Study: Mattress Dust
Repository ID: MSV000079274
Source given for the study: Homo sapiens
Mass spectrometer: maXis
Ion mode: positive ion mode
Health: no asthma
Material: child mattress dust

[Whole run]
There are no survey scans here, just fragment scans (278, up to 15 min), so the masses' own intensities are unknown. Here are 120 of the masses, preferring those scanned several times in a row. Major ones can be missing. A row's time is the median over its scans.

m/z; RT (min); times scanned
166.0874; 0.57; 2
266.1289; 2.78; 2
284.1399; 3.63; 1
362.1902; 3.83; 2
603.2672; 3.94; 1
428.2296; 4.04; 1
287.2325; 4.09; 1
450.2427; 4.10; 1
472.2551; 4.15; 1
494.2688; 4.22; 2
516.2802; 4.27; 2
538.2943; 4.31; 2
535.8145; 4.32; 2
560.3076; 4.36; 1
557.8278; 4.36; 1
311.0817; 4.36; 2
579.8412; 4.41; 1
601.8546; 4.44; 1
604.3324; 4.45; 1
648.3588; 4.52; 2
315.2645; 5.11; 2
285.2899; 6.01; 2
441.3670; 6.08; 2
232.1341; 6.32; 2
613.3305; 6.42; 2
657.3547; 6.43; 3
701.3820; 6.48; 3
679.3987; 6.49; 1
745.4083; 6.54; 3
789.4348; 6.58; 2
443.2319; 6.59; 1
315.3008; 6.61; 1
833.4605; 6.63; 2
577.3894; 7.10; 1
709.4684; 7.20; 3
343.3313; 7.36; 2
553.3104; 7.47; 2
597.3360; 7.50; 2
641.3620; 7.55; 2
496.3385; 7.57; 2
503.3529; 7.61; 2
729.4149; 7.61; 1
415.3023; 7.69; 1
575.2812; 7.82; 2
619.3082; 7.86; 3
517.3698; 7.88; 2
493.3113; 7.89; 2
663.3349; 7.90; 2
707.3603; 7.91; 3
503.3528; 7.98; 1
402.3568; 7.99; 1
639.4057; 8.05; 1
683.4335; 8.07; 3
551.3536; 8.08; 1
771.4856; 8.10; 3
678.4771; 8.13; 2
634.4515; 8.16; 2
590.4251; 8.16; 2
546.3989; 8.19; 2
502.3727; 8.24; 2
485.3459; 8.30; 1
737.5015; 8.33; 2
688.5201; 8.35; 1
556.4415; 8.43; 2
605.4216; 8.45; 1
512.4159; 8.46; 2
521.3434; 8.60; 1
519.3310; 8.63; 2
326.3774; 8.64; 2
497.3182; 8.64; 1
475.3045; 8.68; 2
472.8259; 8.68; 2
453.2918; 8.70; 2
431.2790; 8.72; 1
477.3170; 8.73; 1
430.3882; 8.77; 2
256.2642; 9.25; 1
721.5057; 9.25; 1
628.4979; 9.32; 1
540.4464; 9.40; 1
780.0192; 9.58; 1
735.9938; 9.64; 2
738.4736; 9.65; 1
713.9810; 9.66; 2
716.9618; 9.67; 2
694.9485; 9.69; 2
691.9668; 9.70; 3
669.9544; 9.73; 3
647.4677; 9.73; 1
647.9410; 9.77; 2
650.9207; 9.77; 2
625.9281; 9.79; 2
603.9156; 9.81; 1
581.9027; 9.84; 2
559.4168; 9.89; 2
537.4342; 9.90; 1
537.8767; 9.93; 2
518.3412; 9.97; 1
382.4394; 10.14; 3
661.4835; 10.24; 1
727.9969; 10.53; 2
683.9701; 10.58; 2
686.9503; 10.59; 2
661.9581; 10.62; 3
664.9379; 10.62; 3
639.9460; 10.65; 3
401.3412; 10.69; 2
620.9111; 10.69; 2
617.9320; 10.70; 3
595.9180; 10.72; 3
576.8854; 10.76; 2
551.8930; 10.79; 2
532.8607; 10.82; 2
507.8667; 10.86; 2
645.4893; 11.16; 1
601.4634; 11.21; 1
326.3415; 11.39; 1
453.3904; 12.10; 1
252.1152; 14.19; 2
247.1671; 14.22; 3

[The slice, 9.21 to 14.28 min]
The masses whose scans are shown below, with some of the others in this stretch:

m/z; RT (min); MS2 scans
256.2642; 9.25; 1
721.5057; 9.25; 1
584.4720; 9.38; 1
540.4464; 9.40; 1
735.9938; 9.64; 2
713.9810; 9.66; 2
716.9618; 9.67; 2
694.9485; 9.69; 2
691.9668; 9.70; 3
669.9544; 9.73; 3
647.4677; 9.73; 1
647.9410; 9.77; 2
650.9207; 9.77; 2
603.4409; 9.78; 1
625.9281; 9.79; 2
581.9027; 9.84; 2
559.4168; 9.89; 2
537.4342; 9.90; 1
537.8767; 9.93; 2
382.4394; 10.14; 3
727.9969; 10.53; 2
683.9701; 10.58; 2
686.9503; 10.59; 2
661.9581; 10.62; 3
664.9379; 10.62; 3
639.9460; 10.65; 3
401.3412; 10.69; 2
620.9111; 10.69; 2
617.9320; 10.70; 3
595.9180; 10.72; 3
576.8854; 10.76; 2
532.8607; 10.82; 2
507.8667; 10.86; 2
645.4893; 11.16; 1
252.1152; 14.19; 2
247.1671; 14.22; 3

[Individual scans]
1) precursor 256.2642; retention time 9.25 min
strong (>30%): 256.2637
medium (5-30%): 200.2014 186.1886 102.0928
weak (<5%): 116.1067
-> [M+H]+ of C16H33NO; a weak lead is amylamine-C11:0, CCCCCCCCCCC(=O)NCCCCC or something close to it.
Possible structures for C16H33NO [M+H]+ (probability):
- amylamine-C11:0, CCCCCCCCCCC(=O)NCCCCC, p=24%
- N-(9-methyldecyl)pentanamide, CCCCC(=O)NCCCCCCCCC(C)C, p=16%
- N-(3-methylbutyl)undecanamide, CCCCCCCCCCC(=O)NCCC(C)C, p=11%
- N-butyldodecanamide, CCCCCCCCCCCC(=O)NCCCC, p=8%
- N-(2,2-dimethylpropyl)undecanamide, CCCCCCCCCCC(=O)NCC(C)(C)C, p=3%
- not listed, p=38%
Peak assignments:
- 256.2637 C16H34NO+ precursor
- 200.2014 C12H26NO+ (C4H8 lost)
- 116.1067 C6H14NO+
- 102.0928 C5H12NO+

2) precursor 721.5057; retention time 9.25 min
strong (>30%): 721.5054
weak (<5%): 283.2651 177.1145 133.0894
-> Best ion formula, uncertain: C36H74NaO12+. Another ion of the same compound would help confirm this.

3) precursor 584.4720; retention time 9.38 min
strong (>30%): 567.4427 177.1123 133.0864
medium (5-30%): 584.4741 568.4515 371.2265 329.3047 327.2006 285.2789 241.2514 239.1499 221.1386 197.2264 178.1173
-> [M+NH4]+ of C30H62O9; a weak lead is CCCCCCCCCCCCCCOCCOCCOCCOCCOCCOCCOCCOCCO or something close to it. Likely class: Organooxygen compounds.
Peak assignments:
- 584.4741 C30H66NO9+ precursor
- 567.4427 C30H63O9+ (NH3 lost)
- 371.2265 C16H35O9+
- 327.2006 C14H31O8+
- 285.2789 C18H37O2+
- 241.2514 C16H33O+
- 239.1499 C10H23O6+
- 221.1386 C10H21O5+
- 197.2264 C14H29+

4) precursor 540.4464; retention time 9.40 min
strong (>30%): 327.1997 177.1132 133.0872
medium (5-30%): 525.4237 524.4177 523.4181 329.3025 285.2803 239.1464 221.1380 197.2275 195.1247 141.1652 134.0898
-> Ion C28H62NO8+, likely [M+NH4]+ of C28H58O8; structure open. Likely class: Organooxygen compounds. This scan alone may not settle the call.
Possible structures for C28H58O8 [M+NH4]+ (probability):
- CCCCCCCCCCCCCCOCCOCCOCCOCCOCCOCCOCCO, p=36%
- not listed, p=64%
Peak assignments:
- 524.4177 C27H58NO8+ (CH4 lost)
- 523.4181 C28H59O8+ (NH3 lost)
- 327.1997 C14H31O8+
- 285.2803 C18H37O2+
- 239.1464 C10H23O6+
- 197.2275 C14H29+
- 141.1652 C10H21+

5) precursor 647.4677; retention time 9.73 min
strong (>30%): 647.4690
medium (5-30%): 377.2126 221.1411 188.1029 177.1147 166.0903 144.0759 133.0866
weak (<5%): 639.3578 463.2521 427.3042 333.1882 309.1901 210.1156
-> Ion C33H68NaO10+, likely [M+Na]+ of C33H68O10; structure open.

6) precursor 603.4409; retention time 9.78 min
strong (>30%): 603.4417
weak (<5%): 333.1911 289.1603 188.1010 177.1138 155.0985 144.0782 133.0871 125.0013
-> Ion C31H64NaO9+, likely [M+Na]+ of C31H64O9; structure open. This scan alone may not settle the call.
Possible structures for C31H64O9 [M+Na]+ (probability):
- CCCCCCCCCCCCCCCOCCOCCOCCOCCOCCOCCOCCOCCO, p=20%
- CCCCCCCCCCCCCOCCOCCOCCOCCOCCOCCOCCOCCOCC, p=12%
- CCCCCCCCCCCCOCC(C)OCC(C)OCC(C)OCCOCCOCCOCCOCCO, p=3%
- not listed, p=65%
Peak assignments:
- 603.4417 C31H64NaO9+ precursor
- 333.1911 C14H30NaO7+

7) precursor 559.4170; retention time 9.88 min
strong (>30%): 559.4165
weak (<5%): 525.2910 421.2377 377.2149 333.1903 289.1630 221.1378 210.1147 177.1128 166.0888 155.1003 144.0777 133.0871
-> Ion C29H60NaO8+, likely [M+Na]+ of C29H60O8; structure open. Likely class: Organooxygen compounds.
Possible structures for C29H60O8 [M+Na]+ (probability):
- CCCCCCCCCCCCCOCCOCCOCCOCCOCCOCCOCCOCC, p=36%
- CCCCCCCCCCCCCCCOCCOCCOCCOCCOCCOCCOCCO, p=15%
- CCCCCCCCCCCCOCCOCCOCCOCCOCCCCCOCCOCCO, p=4%
- not listed, p=45%
Peak assignments:
- 559.4165 C29H60NaO8+ precursor
- 377.2149 C16H34NaO8+
- 333.1903 C14H30NaO7+

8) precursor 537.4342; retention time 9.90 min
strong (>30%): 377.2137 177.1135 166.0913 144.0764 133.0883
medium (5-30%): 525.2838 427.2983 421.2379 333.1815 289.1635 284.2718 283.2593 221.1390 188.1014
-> Comes out with scan 7, and together they fit one molecule, C29H60O8, as [M+Na]+ there and [M+H]+ here. So this ion is probably C29H61O8+.

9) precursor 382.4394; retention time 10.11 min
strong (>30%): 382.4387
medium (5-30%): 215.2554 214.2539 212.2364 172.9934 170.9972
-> [M]+ of C26H56N; a weak lead is Didodecyl-dimethylammonium, CCCCCCCCCCCC[N+](C)(C)CCCCCCCCCCCC or something close to it. Likely class: Organonitrogen compounds.
Peak assignments:
- 382.4387 C26H56N+ precursor
- 214.2539 C14H32N+
- 212.2364 C14H30N+

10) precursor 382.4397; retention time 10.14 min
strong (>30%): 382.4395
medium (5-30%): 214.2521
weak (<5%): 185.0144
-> Likely Didodecyl-dimethylammonium, CCCCCCCCCCCC[N+](C)(C)CCCCCCCCCCCC or a close isomer (C26H56N, [M]+). Likely class: Organonitrogen compounds. This scan alone may not settle the call.
Possible structures for C26H56N [M]+ (probability):
- Didodecyl-dimethylammonium, CCCCCCCCCCCC[N+](C)(C)CCCCCCCCCCCC, p=42%
- not listed, p=58%
Peak assignments:
- 382.4395 C26H56N+ precursor
- 214.2521 C14H32N+

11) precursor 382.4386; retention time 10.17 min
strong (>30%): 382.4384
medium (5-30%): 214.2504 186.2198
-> [M]+ of C26H56N; a weak lead is Didodecyl-dimethylammonium, CCCCCCCCCCCC[N+](C)(C)CCCCCCCCCCCC or something close to it. Likely class: Organonitrogen compounds.
Possible structures for C26H56N [M]+ (probability):
- Didodecyl-dimethylammonium, CCCCCCCCCCCC[N+](C)(C)CCCCCCCCCCCC, p=37%
- not listed, p=63%
Peak assignments:
- 382.4384 C26H56N+ precursor
- 214.2504 C14H32N+
- 186.2198 C12H28N+

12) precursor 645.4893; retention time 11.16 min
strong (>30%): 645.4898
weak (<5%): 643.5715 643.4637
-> Best ion formula, uncertain: C34H70NaO9+. Another ion of the same compound would help confirm this.

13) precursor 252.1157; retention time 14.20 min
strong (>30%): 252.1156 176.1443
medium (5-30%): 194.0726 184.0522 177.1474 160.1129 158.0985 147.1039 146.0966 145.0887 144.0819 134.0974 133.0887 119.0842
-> Ranked ion formulas (unconfirmed): C12H18N3OS+ 0.30.

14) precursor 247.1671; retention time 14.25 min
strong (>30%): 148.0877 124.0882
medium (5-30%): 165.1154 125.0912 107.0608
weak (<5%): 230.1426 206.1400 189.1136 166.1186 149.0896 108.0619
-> Best ion formula, uncertain: C12H19N6+.
Peak assignments:
- 148.0877 C8H10N3+ (C4H9N3 lost)
- 124.0882 C6H10N3+
- 107.0608 C6H7N2+

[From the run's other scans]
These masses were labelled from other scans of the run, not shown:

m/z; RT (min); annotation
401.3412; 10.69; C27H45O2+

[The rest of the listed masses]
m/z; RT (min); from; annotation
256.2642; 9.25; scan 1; tentatively amylamine-C11:0 or an isomer, C16H33NO [M+H]+
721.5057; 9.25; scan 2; tentatively C36H74NaO12+
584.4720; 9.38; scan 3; tentatively CCCCCCCCCCCCCCOCCOCCOCCOCCOCCOCCOCCOCCO or an isomer, C30H62O9 [M+NH4]+, usually a lab contaminant
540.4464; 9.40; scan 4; probably C28H58O8 [M+NH4]+
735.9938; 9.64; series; probably a PEG-type polymer or detergent, in a series with steps of C2H4O
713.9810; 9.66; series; probably a PEG-type polymer or detergent, in a series with steps of C2H4O
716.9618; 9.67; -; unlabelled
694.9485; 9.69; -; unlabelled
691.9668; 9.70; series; probably a PEG-type polymer or detergent, in a series with steps of C2H4O
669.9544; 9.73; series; probably a PEG-type polymer or detergent, in a series with steps of C2H4O
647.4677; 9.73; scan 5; probably C33H68O10 [M+Na]+
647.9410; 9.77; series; probably a PEG-type polymer or detergent, in a series with steps of C2H4O
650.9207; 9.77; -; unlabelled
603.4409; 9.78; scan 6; probably C31H64O9 [M+Na]+
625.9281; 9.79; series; probably a PEG-type polymer or detergent, in a series with steps of C2H4O
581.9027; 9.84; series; probably a PEG-type polymer or detergent, in a series with steps of C2H4O
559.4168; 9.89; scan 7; probably C29H60O8 [M+Na]+
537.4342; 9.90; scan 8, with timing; probably [M+H]+ of the molecule that gives 559.4168 (C29H60O8)
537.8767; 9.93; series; probably a PEG-type polymer or detergent, in a series with steps of C2H4O
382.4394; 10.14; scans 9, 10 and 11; likely Didodecyl-dimethylammonium or an isomer, C26H56N [M]+, usually a lab contaminant
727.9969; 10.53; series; probably a PEG-type polymer or detergent, in a series with steps of C2H4O
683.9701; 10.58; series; probably a PEG-type polymer or detergent, in a series with steps of C2H4O
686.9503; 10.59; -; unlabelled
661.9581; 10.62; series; probably a PEG-type polymer or detergent, in a series with steps of C2H4O
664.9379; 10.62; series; probably a PEG-type polymer or detergent, in a series with steps of C2H4O
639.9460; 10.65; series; probably a PEG-type polymer or detergent, in a series with steps of C2H4O
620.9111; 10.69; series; probably a PEG-type polymer or detergent, in a series with steps of C2H4O
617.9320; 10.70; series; probably a PEG-type polymer or detergent, in a series with steps of C2H4O
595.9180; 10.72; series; probably a PEG-type polymer or detergent, in a series with steps of C2H4O
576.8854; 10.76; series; probably a PEG-type polymer or detergent, in a series with steps of C2H4O
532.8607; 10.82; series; probably a PEG-type polymer or detergent, in a series with steps of C2H4O
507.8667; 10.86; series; probably a PEG-type polymer or detergent, in a series with steps of C2H4O
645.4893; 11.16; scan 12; tentatively C34H70NaO9+
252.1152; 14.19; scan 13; unlabelled
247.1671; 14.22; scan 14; tentatively C12H19N6+

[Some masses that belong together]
- At 9.89 min, 2 masses probably come from one molecule, C29H60O8: 559.4168 [M+Na]+ and 537.4342 [M+H]+.